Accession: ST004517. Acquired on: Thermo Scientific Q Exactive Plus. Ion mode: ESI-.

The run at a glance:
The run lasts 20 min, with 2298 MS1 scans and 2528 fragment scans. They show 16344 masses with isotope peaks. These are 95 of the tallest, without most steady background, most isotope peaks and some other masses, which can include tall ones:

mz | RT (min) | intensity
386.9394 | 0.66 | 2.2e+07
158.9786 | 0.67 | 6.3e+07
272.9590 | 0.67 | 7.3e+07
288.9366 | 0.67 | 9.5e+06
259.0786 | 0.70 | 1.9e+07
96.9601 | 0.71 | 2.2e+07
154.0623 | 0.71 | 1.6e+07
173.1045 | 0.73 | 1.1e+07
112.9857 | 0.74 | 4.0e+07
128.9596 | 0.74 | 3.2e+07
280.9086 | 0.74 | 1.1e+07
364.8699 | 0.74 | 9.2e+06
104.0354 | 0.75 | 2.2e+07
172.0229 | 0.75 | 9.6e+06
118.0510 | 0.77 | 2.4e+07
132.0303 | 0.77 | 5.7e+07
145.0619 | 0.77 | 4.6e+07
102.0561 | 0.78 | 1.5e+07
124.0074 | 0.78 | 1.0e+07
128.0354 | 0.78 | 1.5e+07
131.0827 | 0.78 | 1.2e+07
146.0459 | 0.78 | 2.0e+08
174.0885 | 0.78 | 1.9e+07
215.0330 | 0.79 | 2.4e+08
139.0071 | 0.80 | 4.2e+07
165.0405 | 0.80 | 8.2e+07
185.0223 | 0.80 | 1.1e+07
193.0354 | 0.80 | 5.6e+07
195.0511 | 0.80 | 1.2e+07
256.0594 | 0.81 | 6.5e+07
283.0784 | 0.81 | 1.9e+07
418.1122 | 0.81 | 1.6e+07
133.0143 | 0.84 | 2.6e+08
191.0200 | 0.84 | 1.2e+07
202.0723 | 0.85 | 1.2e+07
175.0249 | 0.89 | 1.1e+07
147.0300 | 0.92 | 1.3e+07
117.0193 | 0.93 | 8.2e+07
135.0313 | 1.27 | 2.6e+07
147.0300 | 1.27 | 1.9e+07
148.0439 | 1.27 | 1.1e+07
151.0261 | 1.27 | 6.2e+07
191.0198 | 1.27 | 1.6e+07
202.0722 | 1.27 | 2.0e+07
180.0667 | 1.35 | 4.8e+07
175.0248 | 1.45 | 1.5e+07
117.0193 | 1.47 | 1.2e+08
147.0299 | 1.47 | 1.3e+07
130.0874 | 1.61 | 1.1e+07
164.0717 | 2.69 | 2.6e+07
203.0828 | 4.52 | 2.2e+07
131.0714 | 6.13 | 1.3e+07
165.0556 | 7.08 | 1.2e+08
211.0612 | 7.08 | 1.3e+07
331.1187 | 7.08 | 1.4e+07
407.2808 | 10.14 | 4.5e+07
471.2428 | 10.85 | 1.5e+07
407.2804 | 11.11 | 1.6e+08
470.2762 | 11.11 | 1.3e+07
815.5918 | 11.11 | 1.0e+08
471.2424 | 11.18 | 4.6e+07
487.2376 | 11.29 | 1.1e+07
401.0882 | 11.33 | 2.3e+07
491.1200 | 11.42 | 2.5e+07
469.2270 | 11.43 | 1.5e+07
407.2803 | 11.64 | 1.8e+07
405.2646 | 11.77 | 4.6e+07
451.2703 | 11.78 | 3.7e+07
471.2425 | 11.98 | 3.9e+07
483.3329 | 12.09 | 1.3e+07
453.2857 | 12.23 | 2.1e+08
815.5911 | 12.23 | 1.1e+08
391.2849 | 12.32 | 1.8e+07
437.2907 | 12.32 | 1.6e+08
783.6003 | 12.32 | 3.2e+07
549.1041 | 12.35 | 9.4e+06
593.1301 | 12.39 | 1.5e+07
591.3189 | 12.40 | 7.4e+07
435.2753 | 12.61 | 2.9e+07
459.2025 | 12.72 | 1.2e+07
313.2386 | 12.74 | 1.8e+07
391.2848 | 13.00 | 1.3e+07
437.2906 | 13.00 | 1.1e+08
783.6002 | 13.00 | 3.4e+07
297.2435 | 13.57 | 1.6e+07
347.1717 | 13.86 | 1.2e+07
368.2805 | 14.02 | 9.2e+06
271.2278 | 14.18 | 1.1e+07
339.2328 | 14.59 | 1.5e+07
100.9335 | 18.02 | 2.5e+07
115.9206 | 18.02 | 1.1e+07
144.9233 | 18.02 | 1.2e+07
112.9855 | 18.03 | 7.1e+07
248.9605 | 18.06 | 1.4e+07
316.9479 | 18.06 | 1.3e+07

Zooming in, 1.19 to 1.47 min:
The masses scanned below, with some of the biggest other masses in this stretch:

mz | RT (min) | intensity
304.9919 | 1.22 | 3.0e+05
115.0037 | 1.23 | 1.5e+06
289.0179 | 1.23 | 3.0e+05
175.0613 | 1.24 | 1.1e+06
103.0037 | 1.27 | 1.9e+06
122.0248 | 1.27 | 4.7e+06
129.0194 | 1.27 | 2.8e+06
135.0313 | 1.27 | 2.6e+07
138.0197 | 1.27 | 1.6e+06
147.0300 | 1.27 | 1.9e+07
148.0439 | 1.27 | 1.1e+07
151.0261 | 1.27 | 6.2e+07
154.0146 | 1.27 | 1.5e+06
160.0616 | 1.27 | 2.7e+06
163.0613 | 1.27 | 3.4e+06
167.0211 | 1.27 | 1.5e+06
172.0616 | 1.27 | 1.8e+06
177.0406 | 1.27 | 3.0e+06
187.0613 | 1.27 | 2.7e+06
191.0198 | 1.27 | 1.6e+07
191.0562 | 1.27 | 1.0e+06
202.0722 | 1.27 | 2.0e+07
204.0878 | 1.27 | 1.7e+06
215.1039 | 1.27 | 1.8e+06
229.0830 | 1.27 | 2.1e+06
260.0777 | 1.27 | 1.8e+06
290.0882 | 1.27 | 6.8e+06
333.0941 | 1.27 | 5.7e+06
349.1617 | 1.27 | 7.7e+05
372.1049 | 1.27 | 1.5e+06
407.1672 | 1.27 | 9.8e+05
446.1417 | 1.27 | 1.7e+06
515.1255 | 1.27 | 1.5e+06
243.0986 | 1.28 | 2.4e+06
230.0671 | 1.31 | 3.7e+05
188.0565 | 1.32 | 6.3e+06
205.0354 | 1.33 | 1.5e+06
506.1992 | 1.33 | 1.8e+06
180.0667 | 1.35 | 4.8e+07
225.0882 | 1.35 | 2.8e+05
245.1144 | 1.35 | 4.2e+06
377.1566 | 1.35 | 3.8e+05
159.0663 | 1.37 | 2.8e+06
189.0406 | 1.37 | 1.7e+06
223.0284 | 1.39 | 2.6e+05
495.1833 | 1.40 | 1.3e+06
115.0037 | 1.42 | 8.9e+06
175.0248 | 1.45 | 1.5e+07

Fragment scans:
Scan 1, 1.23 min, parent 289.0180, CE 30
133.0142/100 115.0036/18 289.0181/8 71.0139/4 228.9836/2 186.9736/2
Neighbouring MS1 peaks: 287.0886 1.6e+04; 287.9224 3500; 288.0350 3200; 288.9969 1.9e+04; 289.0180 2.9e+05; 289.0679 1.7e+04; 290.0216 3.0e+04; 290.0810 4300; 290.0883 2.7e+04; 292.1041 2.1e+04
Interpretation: Ion formula probably C10H9O10-. Estimated probability 0.56.
Peak formulas, by exact mass:
115.0036 = C4H3O4- loss of C6H6O6
133.0142 = C4H5O5- loss of C6H4O5
289.0181 = C10H9O10- precursor
Chance of each structure for C10H10O10 [M-H]-:
O=CCC1(O)CC(=O)OC(C(=O)O)CC(=O)OOC1=O (0.10)
1,4,7,10,13-pentaoxacyclopentadecane-2,5,8,11,14-pentone, O=C1COC(=O)COC(=O)COC(=O)COC(=O)CO1 (0.04)
something else (0.86)

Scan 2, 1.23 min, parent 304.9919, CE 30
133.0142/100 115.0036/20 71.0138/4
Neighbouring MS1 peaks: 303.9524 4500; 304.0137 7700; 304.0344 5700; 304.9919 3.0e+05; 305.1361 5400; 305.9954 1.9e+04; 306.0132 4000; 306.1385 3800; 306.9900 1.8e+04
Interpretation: Tentative formulas, best first: C6H10O12P- 0.87. If right, neutral C6H11O12P, [M-H]-. Under C6H10O12P-: assigned product ions: 133.0142 C4H5O5-, 115.0036 C4H3O4-.

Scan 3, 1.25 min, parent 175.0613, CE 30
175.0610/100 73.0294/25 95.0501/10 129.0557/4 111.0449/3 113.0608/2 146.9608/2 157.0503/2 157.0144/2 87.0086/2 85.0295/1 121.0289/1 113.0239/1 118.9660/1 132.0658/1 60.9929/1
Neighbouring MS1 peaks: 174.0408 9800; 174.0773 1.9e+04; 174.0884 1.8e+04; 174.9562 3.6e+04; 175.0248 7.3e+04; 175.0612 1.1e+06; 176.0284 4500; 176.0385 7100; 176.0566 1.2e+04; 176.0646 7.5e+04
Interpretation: The ion is C7H11O5-. Estimated probability 1.00.
Peak formulas, by exact mass:
73.0294 = C3H5O2- loss of C4H6O3
85.0295 = C4H5O2- loss of C3H6O3
87.0086 = C3H3O3- loss of C4H8O2
95.0501 = C6H7O- loss of CH4O4
111.0449 = C6H7O2- loss of CH2O2 + H2O
113.0608 = C6H9O2- loss of CH2O3
129.0557 = C6H9O3- loss of CH2O2
157.0503 = C7H9O4- loss of H2O
175.0610 = C7H11O5- precursor

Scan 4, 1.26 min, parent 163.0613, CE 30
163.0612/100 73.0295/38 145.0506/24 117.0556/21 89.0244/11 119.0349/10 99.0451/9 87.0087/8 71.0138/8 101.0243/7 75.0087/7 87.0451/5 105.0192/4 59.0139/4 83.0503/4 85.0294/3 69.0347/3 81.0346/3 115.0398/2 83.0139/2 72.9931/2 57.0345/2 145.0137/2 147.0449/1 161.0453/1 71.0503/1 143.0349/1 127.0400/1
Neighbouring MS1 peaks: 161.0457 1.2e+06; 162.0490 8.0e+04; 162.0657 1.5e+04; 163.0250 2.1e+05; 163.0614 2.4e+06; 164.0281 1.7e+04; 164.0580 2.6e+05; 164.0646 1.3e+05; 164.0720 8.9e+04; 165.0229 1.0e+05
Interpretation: The ion is C6H11O5-. Estimated probability 1.00.
Peak formulas, by exact mass:
57.0345 = C3H5O- loss of C3H6O4
59.0139 = C2H3O2- loss of C4H8O3
69.0347 = C4H5O- loss of C2H6O4
71.0138 = C3H3O2- loss of C3H8O3
72.9931 = C2HO3- loss of C4H10O2
73.0295 = C3H5O2- loss of C3H6O3
75.0087 = C2H3O3- loss of C4H8O2
81.0346 = C5H5O-
83.0139 = C4H3O2-
83.0503 = C5H7O- loss of CH4O4
85.0294 = C4H5O2- loss of C2H6O3
87.0087 = C3H3O3- loss of C3H8O2
87.0451 = C4H7O2- loss of C2H4O3
89.0244 = C3H5O3- loss of C3H6O2
99.0451 = C5H7O2- loss of CH2O2 + H2O
101.0243 = C4H5O3- loss of C2H6O2
105.0192 = C3H5O4- loss of C3H6O
115.0398 = C5H7O3- loss of CH4O2
117.0556 = C5H9O3- loss of CH2O2
119.0349 = C4H7O4- loss of C2H4O
145.0506 = C6H9O4- loss of H2O
163.0612 = C6H11O5- precursor

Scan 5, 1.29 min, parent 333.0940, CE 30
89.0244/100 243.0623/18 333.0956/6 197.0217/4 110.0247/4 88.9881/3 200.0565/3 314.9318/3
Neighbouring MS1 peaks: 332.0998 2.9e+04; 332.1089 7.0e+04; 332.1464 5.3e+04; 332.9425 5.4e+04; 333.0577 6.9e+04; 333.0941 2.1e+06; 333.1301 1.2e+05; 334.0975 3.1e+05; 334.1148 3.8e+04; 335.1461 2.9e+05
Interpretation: Ion formula probably C12H17N2O9-. Estimated probability 0.60.
Peak formulas, by exact mass:
89.0244 = C3H5O3-
243.0623 = C9H11N2O6- loss of C3H6O3
333.0956 = C12H17N2O9- precursor

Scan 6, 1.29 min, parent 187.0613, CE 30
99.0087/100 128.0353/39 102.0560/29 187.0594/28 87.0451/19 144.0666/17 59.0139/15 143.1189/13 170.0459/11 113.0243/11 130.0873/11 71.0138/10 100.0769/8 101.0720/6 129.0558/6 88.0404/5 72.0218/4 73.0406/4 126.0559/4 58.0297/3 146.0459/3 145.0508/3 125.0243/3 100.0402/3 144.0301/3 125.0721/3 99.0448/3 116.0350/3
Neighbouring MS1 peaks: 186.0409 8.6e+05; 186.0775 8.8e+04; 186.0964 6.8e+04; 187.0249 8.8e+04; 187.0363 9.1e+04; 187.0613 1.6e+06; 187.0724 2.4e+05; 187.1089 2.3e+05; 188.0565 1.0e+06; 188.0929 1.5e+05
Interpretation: The ion is C8H11O5-. Estimated probability 0.99.
Peak formulas, by exact mass:
59.0139 = C2H3O2- loss of C6H8O3
71.0138 = C3H3O2- loss of C5H8O3
87.0451 = C4H7O2- loss of C4H4O3
99.0087 = C4H3O3- loss of C4H8O2
113.0243 = C5H5O3- loss of C3H6O2
129.0558 = C6H9O3- loss of C2H2O2
187.0594 = C8H11O5- precursor

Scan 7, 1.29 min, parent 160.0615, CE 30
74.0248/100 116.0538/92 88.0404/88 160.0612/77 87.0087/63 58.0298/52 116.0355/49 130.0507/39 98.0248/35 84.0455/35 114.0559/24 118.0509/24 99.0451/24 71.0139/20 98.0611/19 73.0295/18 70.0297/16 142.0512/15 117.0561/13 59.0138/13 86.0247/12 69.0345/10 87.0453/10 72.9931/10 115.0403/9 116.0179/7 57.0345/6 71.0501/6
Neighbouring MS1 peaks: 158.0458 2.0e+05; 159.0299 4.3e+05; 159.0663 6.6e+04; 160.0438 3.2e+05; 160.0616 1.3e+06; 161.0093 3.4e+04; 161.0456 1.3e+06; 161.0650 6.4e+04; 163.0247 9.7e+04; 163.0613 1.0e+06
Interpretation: The ion is C6H10NO4-. Estimated probability 1.00.
Peak formulas, by exact mass:
57.0345 = C3H5O- loss of C3H5NO3
58.0298 = C2H4NO- loss of C4H6O3
59.0138 = C2H3O2- loss of C4H7NO2
69.0345 = C4H5O- loss of C2H5NO3
70.0297 = C3H4NO- loss of C3H6O3
71.0139 = C3H3O2- loss of C3H7NO2
71.0501 = C4H7O- loss of C2H3NO3
72.9931 = C2HO3- loss of C4H9NO
73.0295 = C3H5O2- loss of C3H5NO2
74.0248 = C2H4NO2- loss of C4H6O2
84.0455 = C4H6NO- loss of C2H4O3
86.0247 = C3H4NO2- loss of C3H6O2
87.0087 = C3H3O3- loss of C3H7NO
87.0453 = C4H7O2- loss of C2H3NO2
88.0404 = C3H6NO2- loss of C3H4O2
98.0248 = C4H4NO2- loss of C2H6O2
98.0611 = C5H8NO- loss of CH2O3
99.0451 = C5H7O2- loss of CH3NO2
114.0559 = C5H8NO2- loss of CH2O2
115.0403 = C5H7O3- loss of CH3NO
116.0355 = C4H6NO3- loss of C2H4O
118.0509 = C4H8NO3- loss of C2H2O
130.0507 = C5H8NO3- loss of CH2O
142.0512 = C6H8NO3- loss of H2O
160.0612 = C6H10NO4- precursor

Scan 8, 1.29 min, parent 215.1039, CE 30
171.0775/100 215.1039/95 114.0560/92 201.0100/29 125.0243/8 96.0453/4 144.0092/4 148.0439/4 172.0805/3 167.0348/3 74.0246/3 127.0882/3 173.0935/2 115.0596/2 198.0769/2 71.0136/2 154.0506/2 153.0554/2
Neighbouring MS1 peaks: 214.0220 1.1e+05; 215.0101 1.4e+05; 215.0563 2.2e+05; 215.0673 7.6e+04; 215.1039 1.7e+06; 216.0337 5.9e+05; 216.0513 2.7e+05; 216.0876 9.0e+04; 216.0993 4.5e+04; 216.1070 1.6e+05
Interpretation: The ion is C9H15N2O4-. Estimated probability 1.00. Class: Carboxylic acids and derivatives.
Peak formulas, by exact mass:
96.0453 = C5H6NO- loss of C4H9NO3
114.0560 = C5H8NO2- loss of C4H7NO2
125.0243 = C6H5O3- loss of C3H10N2O
171.0775 = C7H11N2O3- loss of C2H4O
215.1039 = C9H15N2O4- precursor

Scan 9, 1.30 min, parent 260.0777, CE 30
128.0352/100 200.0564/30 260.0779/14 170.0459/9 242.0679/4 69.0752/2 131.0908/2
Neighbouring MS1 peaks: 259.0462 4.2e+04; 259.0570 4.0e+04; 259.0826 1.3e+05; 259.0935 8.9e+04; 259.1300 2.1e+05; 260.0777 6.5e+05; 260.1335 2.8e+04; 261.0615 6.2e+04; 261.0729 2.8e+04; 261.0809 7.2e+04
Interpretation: The ion is C10H14NO7-. Estimated probability 1.00. Class: Carboxylic acids and derivatives.
Peak formulas, by exact mass:
128.0352 = C5H6NO3- loss of C5H8O4
170.0459 = C7H8NO4- loss of C3H6O3
200.0564 = C8H10NO5- loss of C2H4O2
260.0779 = C10H14NO7- precursor

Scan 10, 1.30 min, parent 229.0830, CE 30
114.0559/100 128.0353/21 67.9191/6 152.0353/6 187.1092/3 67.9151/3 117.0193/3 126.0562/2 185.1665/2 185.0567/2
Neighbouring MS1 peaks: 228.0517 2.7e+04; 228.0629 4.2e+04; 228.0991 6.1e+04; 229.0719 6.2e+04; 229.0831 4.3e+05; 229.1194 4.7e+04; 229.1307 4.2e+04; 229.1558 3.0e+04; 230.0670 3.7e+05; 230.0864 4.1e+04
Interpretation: C9H13N2O5-; most likely C9H14N2O5 as [M-H]-. No structure assigned. Estimated probability 0.97. Class: Carboxylic acids and derivatives.
Peak formulas, by exact mass:
114.0559 = C5H8NO2- loss of C4H5NO3
128.0353 = C5H6NO3- loss of C4H7NO2
152.0353 = C7H6NO3- loss of C2H7NO2
Chance of each structure for C9H14N2O5 [M-H]-:
Aspartyl-proline, NC(CC(=O)O)C(=O)N1CCCC1C(=O)O (0.48)
something else (0.52)

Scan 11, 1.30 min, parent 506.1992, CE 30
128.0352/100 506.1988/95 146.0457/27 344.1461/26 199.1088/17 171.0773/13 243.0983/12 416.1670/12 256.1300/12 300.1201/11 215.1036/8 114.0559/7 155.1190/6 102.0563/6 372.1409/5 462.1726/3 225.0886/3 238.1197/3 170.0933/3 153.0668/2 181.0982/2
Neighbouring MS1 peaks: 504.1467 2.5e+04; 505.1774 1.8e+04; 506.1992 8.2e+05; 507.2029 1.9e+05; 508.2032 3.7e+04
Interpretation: C20H32N3O12-; most likely C20H33N3O12 as [M-H]-. No structure assigned. Estimated probability 1.00. Class: Carboxylic acids and derivatives.
Peak formulas, by exact mass:
102.0563 = C4H8NO2-
114.0559 = C5H8NO2-
128.0352 = C5H6NO3-
146.0457 = C5H8NO4-
155.1190 = C8H15N2O-
171.0773 = C7H11N2O3-
199.1088 = C9H15N2O3-
215.1036 = C9H15N2O4-
243.0983 = C10H15N2O5-
256.1300 = C11H18N3O4-
300.1201 = C12H18N3O6-
344.1461 = C14H22N3O7- loss of C6H10O5
372.1409 = C15H22N3O8- loss of C5H10O4
416.1670 = C17H26N3O9- loss of C3H6O3
506.1988 = C20H32N3O12- precursor
Chance of each structure for C20H33N3O12 [M-H]-:
CC(O)C(NCC(=O)C(O)C(O)C(O)CO)C(=O)N1CCCC1C(=O)NC(CCC(=O)O)C(=O)O (in silico) (0.19)
something else (0.81)

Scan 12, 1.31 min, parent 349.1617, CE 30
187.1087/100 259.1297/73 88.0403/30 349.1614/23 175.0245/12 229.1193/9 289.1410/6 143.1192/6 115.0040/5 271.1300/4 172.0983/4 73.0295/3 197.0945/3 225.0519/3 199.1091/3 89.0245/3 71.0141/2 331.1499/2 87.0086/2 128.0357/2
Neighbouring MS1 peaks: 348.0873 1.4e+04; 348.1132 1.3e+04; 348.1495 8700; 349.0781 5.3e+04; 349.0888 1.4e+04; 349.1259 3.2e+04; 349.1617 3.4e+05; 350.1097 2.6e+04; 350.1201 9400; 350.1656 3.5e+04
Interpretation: The ion is C14H25N2O8-. Estimated probability 1.00. Class: Carboxylic acids and derivatives.
Peak formulas, by exact mass:
88.0403 = C3H6NO2-
115.0040 = C4H3O4-
143.1192 = C7H15N2O-
172.0983 = C8H14NO3- loss of C6H11NO5
175.0245 = C6H7O6- loss of C8H18N2O2
187.1087 = C8H15N2O3- loss of C6H10O5
229.1193 = C10H17N2O4- loss of C4H8O4
259.1297 = C11H19N2O5- loss of C3H6O3
271.1300 = C12H19N2O5- loss of C2H6O3
289.1410 = C12H21N2O6- loss of C2H4O2
349.1614 = C14H25N2O8- precursor

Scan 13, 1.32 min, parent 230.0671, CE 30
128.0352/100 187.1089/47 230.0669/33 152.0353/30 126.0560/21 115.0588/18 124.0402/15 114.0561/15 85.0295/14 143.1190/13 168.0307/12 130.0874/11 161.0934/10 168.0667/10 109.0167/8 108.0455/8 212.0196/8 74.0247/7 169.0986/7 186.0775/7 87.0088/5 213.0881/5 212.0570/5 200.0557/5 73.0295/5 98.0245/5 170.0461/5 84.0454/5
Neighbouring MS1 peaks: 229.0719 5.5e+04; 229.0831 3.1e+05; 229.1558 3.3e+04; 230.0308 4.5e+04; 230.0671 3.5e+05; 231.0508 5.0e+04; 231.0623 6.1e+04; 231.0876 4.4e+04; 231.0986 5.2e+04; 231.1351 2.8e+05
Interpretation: C9H12NO6-; most likely C9H13NO6 as [M-H]-. No structure assigned. Estimated probability 0.92. Class: Carboxylic acids and derivatives.
Peak formulas, by exact mass:
73.0295 = C3H5O2- loss of C6H7NO4
74.0247 = C2H4NO2- loss of C7H8O4
84.0454 = C4H6NO- loss of C5H6O5
85.0295 = C4H5O2- loss of C5H7NO4
87.0088 = C3H3O3- loss of C6H9NO3
98.0245 = C4H4NO2- loss of C5H8O4
108.0455 = C6H6NO- loss of C3H6O5
114.0561 = C5H8NO2- loss of C4H4O4
124.0402 = C6H6NO2- loss of C3H6O4
126.0560 = C6H8NO2- loss of C3H4O4
128.0352 = C5H6NO3- loss of C4H6O3
130.0874 = C6H12NO2- loss of C3O4
152.0353 = C7H6NO3- loss of C2H6O3
168.0307 = C7H6NO4- loss of C2H6O2
168.0667 = C8H10NO3- loss of CH2O3
170.0461 = C7H8NO4- loss of C2H4O2
186.0775 = C8H12NO4- loss of CO2
200.0557 = C8H10NO5- loss of CH2O
212.0570 = C9H10NO5- loss of H2O
230.0669 = C9H12NO6- precursor
Chance of each structure for C9H13NO6 [M-H]-:
2-(3-oxobutanoylamino)pentanedioic acid, CC(=O)CC(=O)NC(CCC(=O)O)C(=O)O (0.08)
2-(diacetylamino)pentanedioic acid, CC(=O)N(C(C)=O)C(CCC(=O)O)C(=O)O (0.07)
something else (0.85)

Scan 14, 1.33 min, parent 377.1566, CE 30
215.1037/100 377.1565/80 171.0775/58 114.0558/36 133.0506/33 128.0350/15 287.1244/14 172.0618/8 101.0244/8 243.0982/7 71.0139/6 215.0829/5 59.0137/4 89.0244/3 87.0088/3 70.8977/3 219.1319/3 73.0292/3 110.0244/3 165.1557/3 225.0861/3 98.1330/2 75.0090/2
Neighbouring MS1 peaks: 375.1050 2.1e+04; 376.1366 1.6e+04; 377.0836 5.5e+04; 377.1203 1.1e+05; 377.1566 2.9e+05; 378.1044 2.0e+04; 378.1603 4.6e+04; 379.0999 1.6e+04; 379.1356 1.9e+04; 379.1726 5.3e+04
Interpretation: C15H25N2O9-; most likely C15H26N2O9 as [M-H]-. No structure assigned. Estimated probability 0.92. Class: Carboxylic acids and derivatives.
Peak formulas, by exact mass:
71.0139 = C3H3O2-
101.0244 = C4H5O3-
114.0558 = C5H8NO2-
128.0350 = C5H6NO3-
133.0506 = C5H9O4-
171.0775 = C7H11N2O3-
172.0618 = C7H10NO4-
215.0829 = C12H11N2O2-
215.1037 = C9H15N2O4- loss of C6H10O5
243.0982 = C10H15N2O5- loss of C5H10O4
287.1244 = C12H19N2O6- loss of C3H6O3
377.1565 = C15H25N2O9- precursor
Chance of each structure for C15H26N2O9 [M-H]-:
CC(O)C(NC(=O)C1CCCN1CC(=O)C(O)C(O)C(O)CO)C(=O)O (in silico) (0.10)
CC(O)C(NCC(=O)C(O)C(O)C(O)CO)C(=O)N1CCCC1C(=O)O (in silico) (0.04)
something else (0.86)

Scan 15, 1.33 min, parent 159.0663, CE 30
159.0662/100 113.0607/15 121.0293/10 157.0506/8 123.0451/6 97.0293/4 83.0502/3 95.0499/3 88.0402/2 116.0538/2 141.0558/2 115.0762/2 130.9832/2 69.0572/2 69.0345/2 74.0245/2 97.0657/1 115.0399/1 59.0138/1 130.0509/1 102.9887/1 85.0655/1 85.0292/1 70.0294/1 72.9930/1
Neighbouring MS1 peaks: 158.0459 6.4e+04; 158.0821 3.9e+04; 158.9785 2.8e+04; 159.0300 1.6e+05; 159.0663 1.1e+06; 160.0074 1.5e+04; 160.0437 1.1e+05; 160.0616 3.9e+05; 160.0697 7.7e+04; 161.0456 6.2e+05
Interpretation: The ion is C7H11O4-. Estimated probability 1.00.
Peak formulas, by exact mass:
59.0138 = C2H3O2- loss of C5H8O2
69.0345 = C4H5O- loss of C3H6O3
72.9930 = C2HO3- loss of C5H10O
83.0502 = C5H7O- loss of C2H4O3
85.0292 = C4H5O2- loss of C3H6O2
85.0655 = C5H9O- loss of C2H2O3
95.0499 = C6H7O- loss of CH2O2 + H2O
97.0293 = C5H5O2- loss of C2H6O2
97.0657 = C6H9O- loss of CH2O3
113.0607 = C6H9O2- loss of CH2O2
115.0399 = C5H7O3- loss of C2H4O
115.0762 = C6H11O2- loss of CO2
123.0451 = C7H7O2- loss of 2 H2O
141.0558 = C7H9O3- loss of H2O
159.0662 = C7H11O4- precursor

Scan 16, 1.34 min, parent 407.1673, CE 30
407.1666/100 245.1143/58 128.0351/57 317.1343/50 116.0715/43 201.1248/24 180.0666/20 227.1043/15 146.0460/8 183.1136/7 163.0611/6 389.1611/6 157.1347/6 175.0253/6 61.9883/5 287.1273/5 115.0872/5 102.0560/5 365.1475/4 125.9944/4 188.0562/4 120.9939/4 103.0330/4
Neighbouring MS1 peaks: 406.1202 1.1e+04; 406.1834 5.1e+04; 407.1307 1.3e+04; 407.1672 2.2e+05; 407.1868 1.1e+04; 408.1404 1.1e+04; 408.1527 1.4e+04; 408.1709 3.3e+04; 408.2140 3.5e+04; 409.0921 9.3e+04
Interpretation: The ion is C16H27N2O10-. Estimated probability 0.99. Class: Carboxylic acids and derivatives.
Peak formulas, by exact mass:
102.0560 = C4H8NO2-
115.0872 = C5H11N2O-
116.0715 = C5H10NO2-
128.0351 = C5H6NO3-
146.0460 = C5H8NO4-
157.1347 = C8H17N2O-
163.0611 = C6H11O5-
175.0253 = C6H7O6-
180.0666 = C9H10NO3-
183.1136 = C9H15N2O2-
188.0562 = C7H10NO5-
201.1248 = C9H17N2O3-
227.1043 = C10H15N2O4- loss of C6H12O6
245.1143 = C10H17N2O5- loss of C6H10O5
317.1343 = C13H21N2O7- loss of C3H6O3
407.1666 = C16H27N2O10- precursor

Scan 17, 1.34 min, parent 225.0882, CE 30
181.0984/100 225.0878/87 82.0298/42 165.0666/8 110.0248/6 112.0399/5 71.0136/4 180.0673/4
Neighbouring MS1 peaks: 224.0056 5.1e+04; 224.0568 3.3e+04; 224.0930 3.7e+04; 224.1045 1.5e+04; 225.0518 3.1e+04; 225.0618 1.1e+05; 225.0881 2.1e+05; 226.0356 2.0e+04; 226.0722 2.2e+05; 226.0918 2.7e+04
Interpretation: C10H13N2O4-; most likely C10H14N2O4 as [M-H]-. No structure assigned. Estimated probability 0.96.
Peak formulas, by exact mass:
71.0136 = C3H3O2- loss of C7H10N2O2
82.0298 = C4H4NO- loss of C6H9NO3
110.0248 = C5H4NO2- loss of C5H9NO2
112.0399 = C5H6NO2- loss of C5H7NO2
165.0666 = C8H9N2O2- loss of C2H4O2
181.0984 = C9H13N2O2- loss of CO2
225.0878 = C10H13N2O4- precursor
Chance of each structure for C10H14N2O4 [M-H]-:
Cyclo(Pro-Glu), O=C(O)CCC1NC(=O)C2CCCN2C1=O (0.10)
PyroGlu-Pro, O=C1CCC(C(=O)N2CCCC2C(=O)O)N1 (0.04)
something else (0.86)

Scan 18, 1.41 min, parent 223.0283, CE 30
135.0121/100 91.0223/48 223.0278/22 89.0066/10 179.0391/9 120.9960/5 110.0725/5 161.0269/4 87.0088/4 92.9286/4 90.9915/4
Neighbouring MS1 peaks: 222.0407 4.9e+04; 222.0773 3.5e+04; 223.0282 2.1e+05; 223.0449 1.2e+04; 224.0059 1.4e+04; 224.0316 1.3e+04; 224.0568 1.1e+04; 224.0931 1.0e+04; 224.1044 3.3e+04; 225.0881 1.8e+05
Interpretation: The ion is C7H11O6S-. Estimated probability 0.97.
Peak formulas, by exact mass:
87.0088 = C3H3O3- loss of C4H8O3S
89.0066 = C3H5OS- loss of C4H6O5
91.0223 = C3H7OS- loss of C4H4O5
120.9960 = C3H5O3S- loss of C4H6O3
135.0121 = C4H7O3S- loss of C3H4O3
161.0269 = C6H9O3S- loss of CH2O3
179.0391 = C6H11O4S- loss of CO2
223.0278 = C7H11O6S- precursor

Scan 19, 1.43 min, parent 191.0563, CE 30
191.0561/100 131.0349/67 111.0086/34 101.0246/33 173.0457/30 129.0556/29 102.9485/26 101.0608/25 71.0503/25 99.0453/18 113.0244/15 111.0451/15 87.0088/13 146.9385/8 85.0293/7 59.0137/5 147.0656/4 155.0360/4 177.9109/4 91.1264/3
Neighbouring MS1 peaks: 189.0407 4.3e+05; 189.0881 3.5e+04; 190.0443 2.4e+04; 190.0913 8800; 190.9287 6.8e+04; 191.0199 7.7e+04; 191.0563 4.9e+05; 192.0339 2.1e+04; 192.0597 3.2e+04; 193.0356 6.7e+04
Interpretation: The ion is C7H11O6-. Estimated probability 1.00.
Peak formulas, by exact mass:
59.0137 = C2H3O2- loss of C5H8O4
71.0503 = C4H7O- loss of C3H4O5
85.0293 = C4H5O2- loss of C3H6O4
87.0088 = C3H3O3- loss of C4H8O3
99.0453 = C5H7O2- loss of C2H4O4
101.0246 = C4H5O3- loss of C3H6O3
101.0608 = C5H9O2- loss of C2H2O4
111.0086 = C5H3O3-
111.0451 = C6H7O2- loss of CH4O4
113.0244 = C5H5O3- loss of C2H6O3
129.0556 = C6H9O3- loss of CH2O3
131.0349 = C5H7O4- loss of C2H4O2
147.0656 = C6H11O4- loss of CO2
173.0457 = C7H9O5- loss of H2O
191.0561 = C7H11O6- precursor

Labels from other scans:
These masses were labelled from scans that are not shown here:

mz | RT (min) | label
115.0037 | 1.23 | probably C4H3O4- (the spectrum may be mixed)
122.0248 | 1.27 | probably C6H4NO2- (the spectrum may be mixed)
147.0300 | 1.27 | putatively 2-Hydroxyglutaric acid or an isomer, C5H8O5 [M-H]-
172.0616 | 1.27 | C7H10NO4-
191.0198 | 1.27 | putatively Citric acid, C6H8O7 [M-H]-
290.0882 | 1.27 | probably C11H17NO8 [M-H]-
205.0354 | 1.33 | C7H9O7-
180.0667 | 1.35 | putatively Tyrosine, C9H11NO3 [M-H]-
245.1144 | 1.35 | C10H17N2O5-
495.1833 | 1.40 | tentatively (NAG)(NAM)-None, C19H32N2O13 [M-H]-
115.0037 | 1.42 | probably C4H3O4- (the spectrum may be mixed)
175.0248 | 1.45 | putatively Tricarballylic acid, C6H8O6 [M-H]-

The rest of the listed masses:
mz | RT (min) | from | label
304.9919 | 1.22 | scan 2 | unassigned
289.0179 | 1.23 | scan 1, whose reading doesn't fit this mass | unassigned
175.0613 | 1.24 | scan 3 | C7H11O5-
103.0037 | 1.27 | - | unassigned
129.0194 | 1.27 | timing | probably [M-H-H2O]- of the molecule that gives 147.0300 (putatively 2-Hydroxyglutaric acid or an isomer)
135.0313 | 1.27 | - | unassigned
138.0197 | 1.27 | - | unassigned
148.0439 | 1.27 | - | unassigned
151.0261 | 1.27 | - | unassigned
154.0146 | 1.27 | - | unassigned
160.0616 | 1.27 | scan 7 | C6H10NO4-
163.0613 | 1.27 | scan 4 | C6H11O5-
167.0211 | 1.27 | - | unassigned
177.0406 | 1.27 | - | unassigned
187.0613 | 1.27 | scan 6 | C8H11O5-
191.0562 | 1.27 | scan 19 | C7H11O6-
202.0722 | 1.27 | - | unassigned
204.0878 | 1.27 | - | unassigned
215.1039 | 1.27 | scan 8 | C9H15N2O4-
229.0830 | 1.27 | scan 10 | probably C9H14N2O5 [M-H]-
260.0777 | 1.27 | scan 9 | C10H14NO7-
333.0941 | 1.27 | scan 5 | tentatively C12H17N2O9-
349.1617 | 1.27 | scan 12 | C14H25N2O8-
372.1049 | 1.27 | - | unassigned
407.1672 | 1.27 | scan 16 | C16H27N2O10-
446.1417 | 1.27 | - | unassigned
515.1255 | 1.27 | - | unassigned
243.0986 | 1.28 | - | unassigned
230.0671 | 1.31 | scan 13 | probably C9H13NO6 [M-H]-
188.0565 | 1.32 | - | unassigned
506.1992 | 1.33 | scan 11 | probably C20H33N3O12 [M-H]-
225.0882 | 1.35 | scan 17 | probably C10H14N2O4 [M-H]-
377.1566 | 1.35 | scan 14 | probably C15H26N2O9 [M-H]-
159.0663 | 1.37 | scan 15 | C7H11O4-
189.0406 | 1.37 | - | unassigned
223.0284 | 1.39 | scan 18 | C7H11O6S-

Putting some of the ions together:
- At 1.27 min, 2 masses probably come from one molecule, putatively 2-Hydroxyglutaric acid or an isomer (C5H8O5): 147.0300 [M-H]- and 129.0194 [M-H-H2O]-.